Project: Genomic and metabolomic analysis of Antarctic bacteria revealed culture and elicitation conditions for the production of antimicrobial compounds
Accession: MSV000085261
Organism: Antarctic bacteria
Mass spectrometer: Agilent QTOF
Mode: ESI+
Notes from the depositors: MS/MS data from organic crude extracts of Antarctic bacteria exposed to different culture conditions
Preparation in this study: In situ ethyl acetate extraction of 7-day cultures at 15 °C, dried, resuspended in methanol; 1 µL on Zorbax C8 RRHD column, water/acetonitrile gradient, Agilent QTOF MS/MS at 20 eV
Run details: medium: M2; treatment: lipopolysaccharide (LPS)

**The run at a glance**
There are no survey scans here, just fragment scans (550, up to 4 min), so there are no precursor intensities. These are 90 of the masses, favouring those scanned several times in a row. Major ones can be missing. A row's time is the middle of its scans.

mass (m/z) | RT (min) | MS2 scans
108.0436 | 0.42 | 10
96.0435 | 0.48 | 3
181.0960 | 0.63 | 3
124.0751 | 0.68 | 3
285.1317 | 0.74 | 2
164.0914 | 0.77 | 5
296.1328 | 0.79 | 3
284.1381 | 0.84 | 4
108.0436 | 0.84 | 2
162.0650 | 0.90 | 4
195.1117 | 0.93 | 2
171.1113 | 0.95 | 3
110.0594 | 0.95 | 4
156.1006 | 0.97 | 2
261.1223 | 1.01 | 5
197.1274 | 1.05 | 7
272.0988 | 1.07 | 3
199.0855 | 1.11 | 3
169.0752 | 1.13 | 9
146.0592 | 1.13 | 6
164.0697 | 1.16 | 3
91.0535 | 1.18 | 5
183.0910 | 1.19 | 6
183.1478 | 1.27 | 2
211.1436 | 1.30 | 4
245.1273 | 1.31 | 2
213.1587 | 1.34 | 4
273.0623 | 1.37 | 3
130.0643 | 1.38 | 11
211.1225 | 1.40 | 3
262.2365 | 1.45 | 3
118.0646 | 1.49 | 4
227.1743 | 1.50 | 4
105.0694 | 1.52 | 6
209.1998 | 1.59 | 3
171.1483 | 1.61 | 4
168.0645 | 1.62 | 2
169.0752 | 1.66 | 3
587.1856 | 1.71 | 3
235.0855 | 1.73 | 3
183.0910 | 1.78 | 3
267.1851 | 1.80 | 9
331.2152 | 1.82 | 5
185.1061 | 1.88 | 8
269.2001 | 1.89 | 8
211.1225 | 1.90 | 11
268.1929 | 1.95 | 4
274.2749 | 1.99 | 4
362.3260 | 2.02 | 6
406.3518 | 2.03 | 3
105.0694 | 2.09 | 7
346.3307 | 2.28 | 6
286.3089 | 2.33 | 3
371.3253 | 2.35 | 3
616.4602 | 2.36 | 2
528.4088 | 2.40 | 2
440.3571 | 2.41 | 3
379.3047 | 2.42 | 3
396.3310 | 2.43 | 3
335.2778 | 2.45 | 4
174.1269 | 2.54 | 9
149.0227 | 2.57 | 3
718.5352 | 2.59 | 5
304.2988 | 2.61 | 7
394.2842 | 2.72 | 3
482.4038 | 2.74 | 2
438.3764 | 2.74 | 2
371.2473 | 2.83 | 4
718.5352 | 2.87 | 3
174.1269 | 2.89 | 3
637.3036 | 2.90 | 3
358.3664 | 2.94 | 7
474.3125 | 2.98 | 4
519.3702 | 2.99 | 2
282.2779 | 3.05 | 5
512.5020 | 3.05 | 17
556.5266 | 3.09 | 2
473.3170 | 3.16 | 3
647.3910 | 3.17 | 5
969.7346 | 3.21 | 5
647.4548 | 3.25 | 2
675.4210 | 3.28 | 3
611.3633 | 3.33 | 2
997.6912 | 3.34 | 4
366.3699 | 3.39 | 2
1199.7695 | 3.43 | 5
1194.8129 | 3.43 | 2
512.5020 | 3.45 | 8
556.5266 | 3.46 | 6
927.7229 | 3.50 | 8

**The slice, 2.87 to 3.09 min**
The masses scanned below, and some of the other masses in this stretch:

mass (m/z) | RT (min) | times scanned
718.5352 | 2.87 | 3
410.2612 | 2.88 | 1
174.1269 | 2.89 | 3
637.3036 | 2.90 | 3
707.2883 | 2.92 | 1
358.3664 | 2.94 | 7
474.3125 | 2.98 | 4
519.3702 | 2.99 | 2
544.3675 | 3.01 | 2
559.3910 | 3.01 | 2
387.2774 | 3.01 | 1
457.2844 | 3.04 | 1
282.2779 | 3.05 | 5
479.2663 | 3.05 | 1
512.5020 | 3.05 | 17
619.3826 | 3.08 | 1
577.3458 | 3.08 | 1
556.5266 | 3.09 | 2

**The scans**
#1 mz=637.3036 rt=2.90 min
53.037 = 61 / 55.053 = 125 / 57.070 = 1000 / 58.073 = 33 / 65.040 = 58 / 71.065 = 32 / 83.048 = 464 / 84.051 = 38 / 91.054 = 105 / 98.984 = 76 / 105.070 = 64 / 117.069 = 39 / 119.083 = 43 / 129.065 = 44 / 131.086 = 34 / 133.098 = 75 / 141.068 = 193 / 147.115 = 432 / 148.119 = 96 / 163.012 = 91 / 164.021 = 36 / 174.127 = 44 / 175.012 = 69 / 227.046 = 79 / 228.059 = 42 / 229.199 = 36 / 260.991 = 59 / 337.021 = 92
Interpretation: Low-mass fragments fit 105.070 C8H9+, 91.054 C7H7+, 65.040 C5H5+, 57.070 C4H9+, 55.053 C4H7+. No formula scored well. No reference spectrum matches.

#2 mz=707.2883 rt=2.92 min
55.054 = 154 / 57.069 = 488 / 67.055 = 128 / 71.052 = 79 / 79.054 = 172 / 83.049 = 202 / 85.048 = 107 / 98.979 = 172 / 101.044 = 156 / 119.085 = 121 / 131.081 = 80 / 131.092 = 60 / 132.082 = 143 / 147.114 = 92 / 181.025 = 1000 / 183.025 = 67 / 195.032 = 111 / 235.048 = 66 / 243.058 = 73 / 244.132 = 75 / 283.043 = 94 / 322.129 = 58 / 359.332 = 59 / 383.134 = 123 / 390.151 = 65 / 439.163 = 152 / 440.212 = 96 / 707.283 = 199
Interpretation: Low-mass fragments fit 119.085 C9H11+, 67.055 C5H7+, 57.069 C4H9+, 55.054 C4H7+. No formula scored well. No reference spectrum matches.

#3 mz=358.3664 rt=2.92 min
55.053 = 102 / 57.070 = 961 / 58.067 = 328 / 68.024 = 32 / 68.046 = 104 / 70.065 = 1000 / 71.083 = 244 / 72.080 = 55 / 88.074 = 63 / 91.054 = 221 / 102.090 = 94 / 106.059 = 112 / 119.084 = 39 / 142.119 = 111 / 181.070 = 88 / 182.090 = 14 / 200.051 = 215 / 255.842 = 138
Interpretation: Tentatively Stearyldiethanolamine, CCCCCCCCCCCCCCCCCCN(CCO)CCO or a related isomer (C22H47NO2, [M+H]+). Confidence 0.52.
Fragment ions: 55.053 = C4H7+ | 57.070 = C4H9+ | 70.065 = C4H8N+ | 72.080 = C4H10N+ | 88.074 = C4H10NO+ | 102.090 = C5H12NO+

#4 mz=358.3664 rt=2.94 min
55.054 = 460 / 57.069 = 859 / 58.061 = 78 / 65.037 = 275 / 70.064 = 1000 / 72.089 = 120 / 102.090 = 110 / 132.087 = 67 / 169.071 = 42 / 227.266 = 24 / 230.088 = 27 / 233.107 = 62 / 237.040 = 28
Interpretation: C22H48NO2+; most likely C22H47NO2 as [M+H]+. No structure assigned. Confidence 0.87.
Chance of each structure for C22H47NO2 [M+H]+: 0.18 Stearyldiethanolamine, CCCCCCCCCCCCCCCCCCN(CCO)CCO | 0.03 CC(CCOCCNCCOCCC(C)CC(C)(C)C)CC(C)(C)C | 0.79 none of these
Fragment ions: 55.054 = C4H7+ | 57.069 = C4H9+ | 65.037 = C5H5+ | 70.064 = C4H8N+ | 102.090 = C5H12NO+

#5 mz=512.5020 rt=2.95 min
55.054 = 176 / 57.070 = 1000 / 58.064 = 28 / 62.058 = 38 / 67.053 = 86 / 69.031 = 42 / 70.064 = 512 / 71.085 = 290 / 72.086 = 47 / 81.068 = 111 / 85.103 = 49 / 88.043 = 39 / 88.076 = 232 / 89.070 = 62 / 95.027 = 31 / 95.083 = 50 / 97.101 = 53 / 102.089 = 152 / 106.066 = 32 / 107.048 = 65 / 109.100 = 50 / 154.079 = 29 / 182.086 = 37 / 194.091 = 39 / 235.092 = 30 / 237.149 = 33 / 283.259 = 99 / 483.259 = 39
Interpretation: Tentative formulas, best first: C32H66NO3+, score 0.80. If C32H66NO3+: fragments: 109.100 C8H13+, 107.048 C7H7O+, 102.089 C5H12NO+, 97.101 C7H13+, 88.076 C4H10NO+, 71.085 C5H11+, 70.064 C4H8N+, 67.053 C5H7+, 57.070 C4H9+, 55.054 C4H7+. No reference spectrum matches.

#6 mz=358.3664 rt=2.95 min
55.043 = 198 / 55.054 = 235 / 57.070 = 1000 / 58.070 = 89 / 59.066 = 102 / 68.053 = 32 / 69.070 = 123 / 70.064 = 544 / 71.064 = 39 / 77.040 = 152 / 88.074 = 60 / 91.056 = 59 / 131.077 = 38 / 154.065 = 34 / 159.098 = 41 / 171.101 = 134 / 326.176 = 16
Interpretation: Tentatively Stearyldiethanolamine, CCCCCCCCCCCCCCCCCCN(CCO)CCO or a related isomer (C22H47NO2, [M+H]+). Confidence 0.52.
Fragment ions: 55.054 = C4H7+ | 57.070 = C4H9+ | 69.070 = C5H9+ | 70.064 = C4H8N+ | 88.074 = C4H10NO+

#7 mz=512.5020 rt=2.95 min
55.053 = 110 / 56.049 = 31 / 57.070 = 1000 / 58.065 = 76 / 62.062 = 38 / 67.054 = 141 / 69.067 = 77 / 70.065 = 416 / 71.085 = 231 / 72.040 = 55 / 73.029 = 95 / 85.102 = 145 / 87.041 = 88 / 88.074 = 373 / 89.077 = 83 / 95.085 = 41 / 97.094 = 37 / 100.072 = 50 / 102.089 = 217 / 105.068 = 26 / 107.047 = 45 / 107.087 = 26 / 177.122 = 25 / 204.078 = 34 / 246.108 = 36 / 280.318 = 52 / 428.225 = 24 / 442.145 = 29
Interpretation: Low-mass fragments fit 85.102 C6H13+, 73.029 C3H5O2+, 71.085 C5H11+, 70.065 C4H8N+, 58.065 C3H8N+, 57.070 C4H9+, 55.053 C4H7+. Often a marker: 70.065 (proline immonium); isomers are possible. No formula scored well. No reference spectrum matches.

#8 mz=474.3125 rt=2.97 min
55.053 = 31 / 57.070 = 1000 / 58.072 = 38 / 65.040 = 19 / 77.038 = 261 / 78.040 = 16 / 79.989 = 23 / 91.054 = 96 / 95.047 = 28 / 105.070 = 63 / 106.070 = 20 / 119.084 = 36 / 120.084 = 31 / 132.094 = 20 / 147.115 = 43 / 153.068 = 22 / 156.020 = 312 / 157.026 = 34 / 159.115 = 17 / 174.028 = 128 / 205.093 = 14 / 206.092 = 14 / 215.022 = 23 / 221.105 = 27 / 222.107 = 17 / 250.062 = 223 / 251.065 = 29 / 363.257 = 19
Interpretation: Tentative composition C28H45NO3P+. Confidence 0.79. Class: Benzene and substituted derivatives.
Chance of each structure for C28H44NO3P [M+H]+: 0.15 CC(C)(C)c1ccc(OP(N)(=O)Oc2ccc(C(C)(C)C)cc2C(C)(C)C)c(C(C)(C)C)c1 (in silico) | 0.85 none of these
Fragment ions: 57.070 = C4H9+ | 77.038 = C6H5+ | 91.054 = C7H7+ | 105.070 = C8H9+ | 147.115 = C11H15+

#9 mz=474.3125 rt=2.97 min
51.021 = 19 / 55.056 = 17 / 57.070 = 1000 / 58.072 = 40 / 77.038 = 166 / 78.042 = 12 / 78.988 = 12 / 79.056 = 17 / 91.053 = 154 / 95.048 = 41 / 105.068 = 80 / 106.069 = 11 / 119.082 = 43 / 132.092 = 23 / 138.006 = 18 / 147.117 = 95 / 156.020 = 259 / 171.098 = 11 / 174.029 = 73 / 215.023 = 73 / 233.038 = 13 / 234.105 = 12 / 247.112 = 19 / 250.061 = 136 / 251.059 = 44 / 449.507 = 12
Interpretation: Tentative composition C28H45NO3P+. Confidence 0.79.
Chance of each structure for C28H44NO3P [M+H]+: 0.15 CC(C)(C)c1ccc(OP(N)(=O)Oc2ccc(C(C)(C)C)cc2C(C)(C)C)c(C(C)(C)C)c1 (in silico) | 0.85 none of these
Fragment ions: 57.070 = C4H9+ | 77.038 = C6H5+ | 91.053 = C7H7+ | 105.068 = C8H9+ | 147.117 = C11H15+ | 174.029 = C6H9NO3P+ | 250.061 = C12H13NO3P+

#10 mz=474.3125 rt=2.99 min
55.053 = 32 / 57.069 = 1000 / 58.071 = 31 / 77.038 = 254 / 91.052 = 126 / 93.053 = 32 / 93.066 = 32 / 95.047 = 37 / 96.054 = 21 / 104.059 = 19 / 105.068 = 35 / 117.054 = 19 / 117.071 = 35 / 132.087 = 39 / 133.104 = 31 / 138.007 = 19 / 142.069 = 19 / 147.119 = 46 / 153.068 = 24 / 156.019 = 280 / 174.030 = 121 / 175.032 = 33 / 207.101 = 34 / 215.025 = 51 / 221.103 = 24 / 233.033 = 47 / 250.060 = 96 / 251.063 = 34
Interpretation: Tentative composition C28H45NO3P+. Confidence 0.79. Class: Benzene and substituted derivatives.
Chance of each structure for C28H44NO3P [M+H]+: 0.15 CC(C)(C)c1ccc(OP(N)(=O)Oc2ccc(C(C)(C)C)cc2C(C)(C)C)c(C(C)(C)C)c1 (in silico) | 0.85 none of these
Fragment ions: 57.069 = C4H9+ | 77.038 = C6H5+ | 174.030 = C6H9NO3P+ | 233.033 = C12H10O3P+ | 250.060 = C12H13NO3P+

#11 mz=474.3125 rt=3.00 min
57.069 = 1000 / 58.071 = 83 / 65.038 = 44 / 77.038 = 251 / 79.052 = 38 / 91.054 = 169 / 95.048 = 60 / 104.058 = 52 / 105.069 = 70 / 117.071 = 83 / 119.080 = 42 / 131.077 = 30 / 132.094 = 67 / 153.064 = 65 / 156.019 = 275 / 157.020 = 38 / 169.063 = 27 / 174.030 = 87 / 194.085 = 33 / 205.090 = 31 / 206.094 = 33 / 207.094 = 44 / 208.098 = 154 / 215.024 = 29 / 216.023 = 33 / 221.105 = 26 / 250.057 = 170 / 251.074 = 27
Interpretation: Tentative composition C28H45NO3P+. Confidence 0.79. Class: Benzene and substituted derivatives.
Chance of each structure for C28H44NO3P [M+H]+: 0.15 CC(C)(C)c1ccc(OP(N)(=O)Oc2ccc(C(C)(C)C)cc2C(C)(C)C)c(C(C)(C)C)c1 (in silico) | 0.85 none of these
Fragment ions: 57.069 = C4H9+ | 65.038 = C5H5+ | 77.038 = C6H5+ | 91.054 = C7H7+ | 105.069 = C8H9+ | 117.071 = C9H9+ | 174.030 = C6H9NO3P+

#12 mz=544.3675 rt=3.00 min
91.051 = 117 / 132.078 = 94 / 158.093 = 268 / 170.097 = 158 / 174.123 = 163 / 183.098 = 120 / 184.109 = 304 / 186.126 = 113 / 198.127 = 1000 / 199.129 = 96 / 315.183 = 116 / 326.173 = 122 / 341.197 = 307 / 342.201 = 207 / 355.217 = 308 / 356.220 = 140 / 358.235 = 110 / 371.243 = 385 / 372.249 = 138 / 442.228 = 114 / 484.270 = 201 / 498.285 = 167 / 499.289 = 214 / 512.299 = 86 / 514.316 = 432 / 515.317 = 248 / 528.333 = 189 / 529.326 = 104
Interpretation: Tentative composition C38H46N3+. This scan alone may not settle the call. Some main peaks are unassigned, so the spectrum may be mixed.

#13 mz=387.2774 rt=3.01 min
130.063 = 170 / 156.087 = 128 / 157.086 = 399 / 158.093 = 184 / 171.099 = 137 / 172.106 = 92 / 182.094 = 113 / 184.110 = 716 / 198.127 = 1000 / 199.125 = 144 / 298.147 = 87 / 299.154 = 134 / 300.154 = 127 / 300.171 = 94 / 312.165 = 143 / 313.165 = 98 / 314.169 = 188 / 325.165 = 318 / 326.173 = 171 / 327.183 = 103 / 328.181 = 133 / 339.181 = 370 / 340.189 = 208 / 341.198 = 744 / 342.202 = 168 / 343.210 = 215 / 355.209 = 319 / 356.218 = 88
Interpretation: Tentative composition C27H35N2+. Some main peaks are unassigned, so the spectrum may be mixed.

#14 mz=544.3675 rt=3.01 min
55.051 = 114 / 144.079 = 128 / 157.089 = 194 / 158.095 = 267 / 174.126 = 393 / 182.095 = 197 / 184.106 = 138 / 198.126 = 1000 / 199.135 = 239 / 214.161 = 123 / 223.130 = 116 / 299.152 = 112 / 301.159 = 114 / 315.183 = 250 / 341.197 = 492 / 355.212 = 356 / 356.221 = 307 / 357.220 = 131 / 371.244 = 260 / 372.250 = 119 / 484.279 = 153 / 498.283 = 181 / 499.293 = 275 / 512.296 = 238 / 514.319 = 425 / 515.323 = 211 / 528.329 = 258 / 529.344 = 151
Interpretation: Tentative composition C38H46N3+. Confidence 0.68.
Chance of each structure for C38H45N3 [M+H]+: 0.11 CC1=CC(C)(C)Nc2ccc(Cc3cc(Cc4ccc5c(c4)C(C)=CC(C)(C)N5)c4c(c3)C(C)=CC(C)(C)N4)cc21 | 0.10 CC1=CC(C)(C)Nc2ccc(C(C)(c3ccc4c(c3)C(C)=CC(C)(C)N4)c3ccc4c(c3)C(C)=CC(C)(C)N4)cc21 (in silico) | 0.79 none of these
Fragment ions: 144.079 = C10H10N+ | 158.095 = C11H12N+ | 174.126 = C12H16N+ | 182.095 = C13H12N+ | 198.126 = C14H16N+ | 299.152 = C21H19N2+ | 315.183 = C22H23N2+ | 341.197 = C24H25N2+ | 371.244 = C26H31N2+ | 514.319 = C36H40N3+ (C2H6 lost)

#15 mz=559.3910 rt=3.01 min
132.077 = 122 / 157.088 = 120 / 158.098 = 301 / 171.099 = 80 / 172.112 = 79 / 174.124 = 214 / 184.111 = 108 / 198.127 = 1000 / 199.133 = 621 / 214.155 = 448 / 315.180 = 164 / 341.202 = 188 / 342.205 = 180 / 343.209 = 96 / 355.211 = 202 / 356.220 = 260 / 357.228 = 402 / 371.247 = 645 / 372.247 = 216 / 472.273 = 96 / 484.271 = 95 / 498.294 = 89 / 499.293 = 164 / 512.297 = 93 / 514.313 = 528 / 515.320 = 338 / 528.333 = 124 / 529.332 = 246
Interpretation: No formula scored well. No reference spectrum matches.

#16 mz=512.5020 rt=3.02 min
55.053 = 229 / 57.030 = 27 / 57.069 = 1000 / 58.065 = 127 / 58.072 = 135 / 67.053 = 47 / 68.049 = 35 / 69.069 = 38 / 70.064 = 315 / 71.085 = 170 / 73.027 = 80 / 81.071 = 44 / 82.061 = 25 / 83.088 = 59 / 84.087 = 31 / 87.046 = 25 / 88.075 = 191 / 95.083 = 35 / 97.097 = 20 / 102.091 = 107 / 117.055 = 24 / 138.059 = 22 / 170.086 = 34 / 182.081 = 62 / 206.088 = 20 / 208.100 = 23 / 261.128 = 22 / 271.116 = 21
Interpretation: Tentative formulas, best first: C32H66NO3+, score 0.81. If C32H66NO3+: fragments: 102.091 C5H12NO+, 88.075 C4H10NO+, 81.071 C6H9+, 73.027 C3H5O2+, 71.085 C5H11+, 70.064 C4H8N+, 67.053 C5H7+, 58.065 C3H8N+, 57.069 C4H9+, 55.053 C4H7+. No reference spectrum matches.

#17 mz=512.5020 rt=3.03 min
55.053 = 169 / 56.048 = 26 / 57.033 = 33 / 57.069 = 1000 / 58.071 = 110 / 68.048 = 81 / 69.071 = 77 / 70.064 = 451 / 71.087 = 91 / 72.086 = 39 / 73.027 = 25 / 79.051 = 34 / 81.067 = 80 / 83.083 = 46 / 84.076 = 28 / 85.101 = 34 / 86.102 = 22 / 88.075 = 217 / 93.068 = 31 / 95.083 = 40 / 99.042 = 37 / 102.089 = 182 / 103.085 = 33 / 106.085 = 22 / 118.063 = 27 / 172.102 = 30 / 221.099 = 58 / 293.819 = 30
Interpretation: Tentative formulas, best first: C32H66NO3+, score 0.72. If C32H66NO3+: fragment formulas: 88.075 C4H10NO+, 70.064 C4H8N+, 69.071 C5H9+, 68.048 C4H6N+, 57.069 C4H9+, 55.053 C4H7+. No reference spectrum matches.

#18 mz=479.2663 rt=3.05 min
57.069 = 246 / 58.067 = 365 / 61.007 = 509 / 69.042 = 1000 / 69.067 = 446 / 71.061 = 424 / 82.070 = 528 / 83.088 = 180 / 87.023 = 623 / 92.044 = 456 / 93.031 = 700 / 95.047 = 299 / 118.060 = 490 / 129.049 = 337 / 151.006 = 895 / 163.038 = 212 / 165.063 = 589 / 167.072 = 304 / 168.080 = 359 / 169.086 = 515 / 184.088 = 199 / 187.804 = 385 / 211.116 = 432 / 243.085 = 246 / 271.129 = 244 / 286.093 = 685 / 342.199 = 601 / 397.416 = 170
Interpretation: The ion is C28H41NaO3P+. Another ion of the same compound would help confirm this. Some main peaks are unassigned, so the spectrum may be mixed.

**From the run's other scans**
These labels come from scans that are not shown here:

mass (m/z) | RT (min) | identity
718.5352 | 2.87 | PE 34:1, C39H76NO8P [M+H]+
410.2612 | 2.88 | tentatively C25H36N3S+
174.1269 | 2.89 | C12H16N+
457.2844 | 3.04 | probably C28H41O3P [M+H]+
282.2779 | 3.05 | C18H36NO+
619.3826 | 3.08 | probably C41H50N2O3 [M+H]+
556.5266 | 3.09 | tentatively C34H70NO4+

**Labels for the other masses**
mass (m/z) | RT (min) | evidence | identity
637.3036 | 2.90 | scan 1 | unknown
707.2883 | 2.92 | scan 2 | unknown
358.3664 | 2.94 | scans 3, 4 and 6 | tentatively Stearyldiethanolamine or an isomer, C22H47NO2 [M+H]+, usually a lab contaminant
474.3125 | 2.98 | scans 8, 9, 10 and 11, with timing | probably [M+NH4]+ of the molecule that gives 457.2844 (C28H41O3P)
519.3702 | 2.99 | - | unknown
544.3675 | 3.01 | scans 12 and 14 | tentatively C38H46N3+ (the spectrum may be mixed)
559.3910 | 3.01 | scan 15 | unknown
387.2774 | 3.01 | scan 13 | tentatively C27H35N2+ (the spectrum may be mixed)
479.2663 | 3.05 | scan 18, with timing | probably [M+Na]+ of the molecule that gives 457.2844 (C28H41O3P)
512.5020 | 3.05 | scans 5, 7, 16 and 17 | unknown
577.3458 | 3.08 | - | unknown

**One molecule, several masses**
- At 3.04 min, 3 masses probably come from one molecule, C28H41O3P: 457.2844 [M+H]+, 479.2663 [M+Na]+ and 474.3125 [M+NH4]+.